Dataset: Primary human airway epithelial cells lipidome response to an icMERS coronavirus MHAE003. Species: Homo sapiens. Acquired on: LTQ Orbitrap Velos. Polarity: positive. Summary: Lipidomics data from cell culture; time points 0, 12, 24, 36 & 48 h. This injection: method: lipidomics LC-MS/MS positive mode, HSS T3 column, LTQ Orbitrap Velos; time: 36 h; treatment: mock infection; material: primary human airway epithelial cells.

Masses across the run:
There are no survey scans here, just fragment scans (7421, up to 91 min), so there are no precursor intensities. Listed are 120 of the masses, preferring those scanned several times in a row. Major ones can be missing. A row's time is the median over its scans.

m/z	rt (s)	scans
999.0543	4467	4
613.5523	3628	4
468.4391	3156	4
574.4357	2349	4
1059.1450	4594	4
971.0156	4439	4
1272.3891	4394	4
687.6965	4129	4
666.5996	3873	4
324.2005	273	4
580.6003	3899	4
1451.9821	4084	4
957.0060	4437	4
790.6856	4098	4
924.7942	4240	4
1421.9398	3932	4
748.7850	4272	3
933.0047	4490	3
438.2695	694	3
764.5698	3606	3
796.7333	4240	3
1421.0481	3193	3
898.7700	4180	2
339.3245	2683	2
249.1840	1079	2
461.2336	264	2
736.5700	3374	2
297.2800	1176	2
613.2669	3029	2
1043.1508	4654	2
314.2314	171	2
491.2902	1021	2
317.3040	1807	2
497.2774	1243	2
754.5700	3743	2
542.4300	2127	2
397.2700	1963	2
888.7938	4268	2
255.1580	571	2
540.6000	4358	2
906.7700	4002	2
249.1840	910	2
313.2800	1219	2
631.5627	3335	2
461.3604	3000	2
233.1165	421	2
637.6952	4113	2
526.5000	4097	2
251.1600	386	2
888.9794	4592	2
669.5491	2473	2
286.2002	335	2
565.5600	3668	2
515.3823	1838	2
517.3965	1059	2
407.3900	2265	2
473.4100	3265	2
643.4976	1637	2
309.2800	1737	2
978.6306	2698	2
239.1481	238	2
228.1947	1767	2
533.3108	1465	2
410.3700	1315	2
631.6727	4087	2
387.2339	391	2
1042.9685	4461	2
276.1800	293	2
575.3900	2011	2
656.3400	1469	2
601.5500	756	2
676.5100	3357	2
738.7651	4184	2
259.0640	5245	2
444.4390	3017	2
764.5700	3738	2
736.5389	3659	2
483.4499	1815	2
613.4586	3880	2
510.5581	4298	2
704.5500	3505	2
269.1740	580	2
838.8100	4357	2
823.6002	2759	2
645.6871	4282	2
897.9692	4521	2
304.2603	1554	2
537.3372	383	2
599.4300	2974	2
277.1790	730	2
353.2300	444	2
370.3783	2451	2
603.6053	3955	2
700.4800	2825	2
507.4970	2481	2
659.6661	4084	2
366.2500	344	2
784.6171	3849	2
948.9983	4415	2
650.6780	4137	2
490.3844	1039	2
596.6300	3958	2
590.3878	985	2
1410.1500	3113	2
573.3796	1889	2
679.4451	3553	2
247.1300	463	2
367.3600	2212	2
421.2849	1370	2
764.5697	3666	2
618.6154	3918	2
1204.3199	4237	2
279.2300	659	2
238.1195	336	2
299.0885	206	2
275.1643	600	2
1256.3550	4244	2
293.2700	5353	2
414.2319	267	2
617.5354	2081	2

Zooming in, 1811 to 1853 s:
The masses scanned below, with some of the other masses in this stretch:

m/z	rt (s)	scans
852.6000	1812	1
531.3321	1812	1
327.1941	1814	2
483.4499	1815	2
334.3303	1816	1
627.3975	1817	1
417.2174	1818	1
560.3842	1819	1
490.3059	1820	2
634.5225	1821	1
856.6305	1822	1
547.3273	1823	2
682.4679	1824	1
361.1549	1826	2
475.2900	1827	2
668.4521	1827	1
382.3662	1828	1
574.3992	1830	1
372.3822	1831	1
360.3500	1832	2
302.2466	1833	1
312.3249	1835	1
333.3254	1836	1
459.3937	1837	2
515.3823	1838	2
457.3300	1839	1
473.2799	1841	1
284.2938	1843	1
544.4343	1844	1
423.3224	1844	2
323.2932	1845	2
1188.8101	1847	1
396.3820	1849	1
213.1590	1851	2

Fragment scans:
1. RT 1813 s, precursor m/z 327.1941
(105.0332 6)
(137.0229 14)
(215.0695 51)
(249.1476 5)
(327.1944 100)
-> [M+H]+ of C21H26O3: Octabenzone, CCCCCCCCOc1ccc(C(=O)c2ccccc2)c(O)c1. Likely class: Benzene and substituted derivatives.
Candidates for C21H26O3 [M+H]+, with the chance of each: Octabenzone, CCCCCCCCOc1ccc(C(=O)c2ccccc2)c(O)c1 (0.94); something else (0.06)
Peak formulas, by exact mass: 105.0332: C7H5O+ benzoyl; 137.0229: C7H5O3+; 215.0695: C13H11O3+; 249.1476: C15H21O3+; 327.1944: C21H27O3+ (precursor)

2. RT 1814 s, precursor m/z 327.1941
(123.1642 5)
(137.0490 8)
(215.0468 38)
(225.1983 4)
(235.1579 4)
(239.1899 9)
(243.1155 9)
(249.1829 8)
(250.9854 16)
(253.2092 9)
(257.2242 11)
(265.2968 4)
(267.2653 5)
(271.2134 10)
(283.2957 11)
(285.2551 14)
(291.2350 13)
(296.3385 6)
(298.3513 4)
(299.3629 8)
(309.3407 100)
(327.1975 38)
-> The ion is C21H27O3+. This scan alone may not settle the call. Much of the strong signal is not assigned to this ion.

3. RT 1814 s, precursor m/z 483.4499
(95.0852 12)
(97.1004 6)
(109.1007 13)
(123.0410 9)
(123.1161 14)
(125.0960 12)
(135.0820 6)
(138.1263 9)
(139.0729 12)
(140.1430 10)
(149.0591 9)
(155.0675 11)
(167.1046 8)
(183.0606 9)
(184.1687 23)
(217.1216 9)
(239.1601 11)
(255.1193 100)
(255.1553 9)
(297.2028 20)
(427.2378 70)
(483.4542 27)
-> By mass alone: 140.1430 C9H18N+, 123.1161 C9H15+, 109.1007 C8H13+, 97.1004 C7H13+, 95.0852 C7H11+. No confident formula. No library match.

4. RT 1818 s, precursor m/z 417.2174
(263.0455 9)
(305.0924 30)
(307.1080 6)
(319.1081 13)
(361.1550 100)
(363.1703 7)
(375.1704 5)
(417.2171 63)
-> Neutral losses: C4H8 to 361.1550. Formula candidates: C24H34O4P+, score 0.25. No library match.

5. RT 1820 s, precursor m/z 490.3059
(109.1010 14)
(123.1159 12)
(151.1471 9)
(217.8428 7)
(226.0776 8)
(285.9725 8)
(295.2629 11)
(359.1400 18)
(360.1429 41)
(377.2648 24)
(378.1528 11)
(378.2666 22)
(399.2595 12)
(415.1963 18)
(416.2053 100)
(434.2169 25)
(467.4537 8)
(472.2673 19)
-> Best ion formula, uncertain: C28H45NO4P+. Another ion of the same compound would help confirm this.

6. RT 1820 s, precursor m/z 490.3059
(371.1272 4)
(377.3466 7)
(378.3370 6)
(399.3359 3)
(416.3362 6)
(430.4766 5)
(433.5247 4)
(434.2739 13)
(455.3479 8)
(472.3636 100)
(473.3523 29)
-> Best ion formula, uncertain: C28H45NO4P+. Another ion of the same compound would help confirm this. Much of the strong signal is not assigned to this ion.

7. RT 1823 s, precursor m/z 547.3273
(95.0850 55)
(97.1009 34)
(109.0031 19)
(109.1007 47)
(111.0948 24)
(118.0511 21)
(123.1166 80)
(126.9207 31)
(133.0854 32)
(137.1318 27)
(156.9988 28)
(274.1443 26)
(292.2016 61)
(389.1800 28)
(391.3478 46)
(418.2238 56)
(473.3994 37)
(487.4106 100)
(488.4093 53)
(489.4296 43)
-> By mass alone: 137.1318 C10H17+, 123.1166 C9H15+, 109.1007 C8H13+, 97.1009 C7H13+, 95.0850 C7H11+. No confident formula. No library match.

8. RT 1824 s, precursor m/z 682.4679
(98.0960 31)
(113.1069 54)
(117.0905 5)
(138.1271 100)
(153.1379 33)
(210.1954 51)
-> By mass alone: 153.1379 C9H17N2+, 138.1271 C9H16N+, 113.1069 C6H13N2+, 98.0960 C6H12N+. No confident formula. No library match.

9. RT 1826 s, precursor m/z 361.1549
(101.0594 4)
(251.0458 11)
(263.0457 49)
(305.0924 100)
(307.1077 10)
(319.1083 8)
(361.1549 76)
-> Neutral losses: C4H8 to 305.0924. Formula candidates: C20H26O4P+, score 0.69. If right, neutral C20H25O4P, [M+H]+. If C20H26O4P+: assigned product ions: 319.1083 C17H20O4P+, 307.1077 C16H20O4P+, 305.0924 C16H18O4P+, 263.0457 C13H12O4P+, 251.0458 C12H12O4P+. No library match.

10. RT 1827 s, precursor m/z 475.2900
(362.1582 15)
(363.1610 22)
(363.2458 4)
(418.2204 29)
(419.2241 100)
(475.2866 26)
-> Formula candidates: C24H43O9+, score 0.09. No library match.

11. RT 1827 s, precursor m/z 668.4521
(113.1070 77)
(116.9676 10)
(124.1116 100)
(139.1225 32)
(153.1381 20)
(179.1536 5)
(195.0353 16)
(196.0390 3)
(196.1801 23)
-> By mass alone: 153.1381 C9H17N2+, 139.1225 C8H15N2+, 124.1116 C8H14N+, 113.1070 C6H13N2+. No confident formula. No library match.

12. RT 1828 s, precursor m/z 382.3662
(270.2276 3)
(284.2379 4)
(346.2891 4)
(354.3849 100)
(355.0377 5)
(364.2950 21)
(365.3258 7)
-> Best ion formula, uncertain: C24H48NO2+. This scan alone may not settle the call. Much of the strong signal is not assigned to this ion.

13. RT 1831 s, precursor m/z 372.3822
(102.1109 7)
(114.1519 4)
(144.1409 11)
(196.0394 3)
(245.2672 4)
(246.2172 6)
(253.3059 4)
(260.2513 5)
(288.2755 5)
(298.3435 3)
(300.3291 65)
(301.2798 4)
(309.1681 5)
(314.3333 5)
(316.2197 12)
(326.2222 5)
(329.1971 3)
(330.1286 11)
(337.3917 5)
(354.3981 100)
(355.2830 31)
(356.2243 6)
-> Best ion formula, uncertain: C23H50NO2+.

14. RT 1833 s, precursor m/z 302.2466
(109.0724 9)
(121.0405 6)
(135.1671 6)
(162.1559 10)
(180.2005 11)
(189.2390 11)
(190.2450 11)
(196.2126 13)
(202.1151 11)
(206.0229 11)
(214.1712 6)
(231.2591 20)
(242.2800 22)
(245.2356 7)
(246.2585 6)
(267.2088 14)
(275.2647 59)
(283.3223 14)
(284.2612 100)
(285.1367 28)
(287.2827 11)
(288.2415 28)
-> Best ion formula, uncertain: C20H32NO+. Much of the strong signal is not assigned to this ion.

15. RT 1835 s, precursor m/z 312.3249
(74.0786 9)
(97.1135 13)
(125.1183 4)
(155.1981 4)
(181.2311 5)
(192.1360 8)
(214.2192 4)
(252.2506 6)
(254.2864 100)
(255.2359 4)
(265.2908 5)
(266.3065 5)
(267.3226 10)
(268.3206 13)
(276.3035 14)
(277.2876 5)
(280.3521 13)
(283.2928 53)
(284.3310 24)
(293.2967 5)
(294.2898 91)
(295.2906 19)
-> Best ion formula, uncertain: C20H42NO+.

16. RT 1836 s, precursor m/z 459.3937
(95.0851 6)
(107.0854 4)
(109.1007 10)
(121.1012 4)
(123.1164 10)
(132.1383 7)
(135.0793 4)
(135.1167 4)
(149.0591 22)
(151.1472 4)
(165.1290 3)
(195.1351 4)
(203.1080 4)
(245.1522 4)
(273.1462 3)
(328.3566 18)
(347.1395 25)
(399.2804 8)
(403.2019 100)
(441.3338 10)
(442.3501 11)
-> By mass alone: 132.1383 C7H18NO+, 123.1164 C9H15+, 109.1007 C8H13+, 95.0851 C7H11+. No confident formula. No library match.

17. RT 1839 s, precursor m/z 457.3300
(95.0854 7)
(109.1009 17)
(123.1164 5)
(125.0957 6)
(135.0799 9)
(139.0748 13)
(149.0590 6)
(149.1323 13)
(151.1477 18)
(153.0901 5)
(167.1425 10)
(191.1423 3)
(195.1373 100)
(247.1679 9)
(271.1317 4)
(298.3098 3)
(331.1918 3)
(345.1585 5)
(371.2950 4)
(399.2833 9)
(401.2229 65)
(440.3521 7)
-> Best ion formula, uncertain: C29H45O4+. This scan alone may not settle the call.
Peak formulas, by exact mass: 95.0854: C7H11+; 109.1009: C8H13+; 123.1164: C9H15+; 125.0957: C8H13O+; 135.0799: C9H11O+; 139.0748: C8H11O2+; 149.0590: C9H9O2+; 149.1323: C11H17+; 151.1477: C11H19+; 153.0901: C9H13O2+; 167.1425: C11H19O+; 195.1373: C12H19O2+; 247.1679: C16H23O2+; 271.1317: C17H19O3+; 371.2950: C25H39O2+

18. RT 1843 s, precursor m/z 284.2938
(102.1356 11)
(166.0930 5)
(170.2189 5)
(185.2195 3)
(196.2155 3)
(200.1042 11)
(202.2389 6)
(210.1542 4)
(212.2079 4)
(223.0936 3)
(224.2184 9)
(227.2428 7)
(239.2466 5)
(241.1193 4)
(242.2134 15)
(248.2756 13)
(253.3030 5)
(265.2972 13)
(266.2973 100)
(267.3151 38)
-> Best ion formula, uncertain: C18H38NO+. Much of the strong signal is not assigned to this ion.

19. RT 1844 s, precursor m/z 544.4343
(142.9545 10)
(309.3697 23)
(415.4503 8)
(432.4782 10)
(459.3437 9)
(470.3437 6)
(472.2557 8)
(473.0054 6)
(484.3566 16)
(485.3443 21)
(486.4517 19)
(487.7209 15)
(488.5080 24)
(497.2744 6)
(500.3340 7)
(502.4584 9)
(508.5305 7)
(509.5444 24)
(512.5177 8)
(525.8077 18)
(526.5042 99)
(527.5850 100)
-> Best ion formula, uncertain: C34H58NO4+. Much of the strong signal is not assigned to this ion.

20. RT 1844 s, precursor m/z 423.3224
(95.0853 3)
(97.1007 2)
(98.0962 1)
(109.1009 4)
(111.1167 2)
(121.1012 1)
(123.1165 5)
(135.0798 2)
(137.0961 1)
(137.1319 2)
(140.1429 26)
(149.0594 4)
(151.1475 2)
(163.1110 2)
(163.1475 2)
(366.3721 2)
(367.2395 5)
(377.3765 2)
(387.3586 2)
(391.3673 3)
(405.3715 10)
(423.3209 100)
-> By mass alone: 163.1475 C12H19+, 151.1475 C11H19+, 140.1429 C9H18N+, 137.1319 C10H17+, 137.0961 C9H13O+, 123.1165 C9H15+, 121.1012 C9H13+, 111.1167 C8H15+, 109.1009 C8H13+, 97.1007 C7H13+, 95.0853 C7H11+. No confident formula. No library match.

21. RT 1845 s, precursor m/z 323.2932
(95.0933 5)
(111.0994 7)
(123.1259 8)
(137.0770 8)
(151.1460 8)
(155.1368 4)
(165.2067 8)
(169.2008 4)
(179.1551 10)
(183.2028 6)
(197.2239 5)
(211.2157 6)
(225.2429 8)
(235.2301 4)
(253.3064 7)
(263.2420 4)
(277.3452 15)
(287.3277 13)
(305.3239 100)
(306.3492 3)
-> The ion is C21H39O2+. This scan alone may not settle the call. Much of the strong signal is not assigned to this ion.

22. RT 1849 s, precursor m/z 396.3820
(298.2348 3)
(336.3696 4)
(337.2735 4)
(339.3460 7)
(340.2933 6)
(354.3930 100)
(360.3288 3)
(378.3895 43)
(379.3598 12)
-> Best ion formula, uncertain: C25H50NO2+. Much of the strong signal is not assigned to this ion.

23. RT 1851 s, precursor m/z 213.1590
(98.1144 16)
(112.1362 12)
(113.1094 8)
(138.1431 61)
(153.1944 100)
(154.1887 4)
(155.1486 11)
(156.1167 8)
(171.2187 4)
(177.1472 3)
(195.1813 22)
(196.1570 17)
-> The ion is C11H21N2O2+. This scan alone may not settle the call. Much of the strong signal is not assigned to this ion.

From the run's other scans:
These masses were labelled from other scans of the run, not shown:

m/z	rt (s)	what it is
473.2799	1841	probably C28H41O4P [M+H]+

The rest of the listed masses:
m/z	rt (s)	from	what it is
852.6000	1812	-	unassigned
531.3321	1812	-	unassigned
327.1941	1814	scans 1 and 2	Octabenzone, C21H26O3 [M+H]+, usually a lab contaminant
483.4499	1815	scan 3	unassigned
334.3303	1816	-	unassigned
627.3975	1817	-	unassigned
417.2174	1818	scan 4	unassigned
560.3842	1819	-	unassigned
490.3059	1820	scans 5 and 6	tentatively C28H45NO4P+
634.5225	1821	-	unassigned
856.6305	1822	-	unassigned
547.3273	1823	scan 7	unassigned
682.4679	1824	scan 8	unassigned
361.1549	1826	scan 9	unassigned
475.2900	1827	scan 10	unassigned
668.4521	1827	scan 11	unassigned
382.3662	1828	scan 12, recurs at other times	tentatively C24H48NO2+ (the spectrum may be mixed) (perhaps background, or a peak's tail)
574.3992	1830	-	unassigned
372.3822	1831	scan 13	tentatively C23H50NO2+
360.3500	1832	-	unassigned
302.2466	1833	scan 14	tentatively C20H32NO+ (the spectrum may be mixed)
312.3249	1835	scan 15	tentatively C20H42NO+
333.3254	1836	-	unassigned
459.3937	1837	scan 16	unassigned
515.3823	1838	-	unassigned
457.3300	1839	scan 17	tentatively C29H45O4+
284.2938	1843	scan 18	tentatively C18H38NO+ (the spectrum may be mixed)
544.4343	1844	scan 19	tentatively C34H58NO4+ (the spectrum may be mixed)
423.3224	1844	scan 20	unassigned
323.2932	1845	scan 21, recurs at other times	probably C21H39O2+ (the spectrum may be mixed) (perhaps background, or a peak's tail)
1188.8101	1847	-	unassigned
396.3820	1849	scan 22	tentatively C25H50NO2+ (the spectrum may be mixed)
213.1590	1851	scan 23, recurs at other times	probably C11H21N2O2+ (the spectrum may be mixed) (perhaps background, or a peak's tail)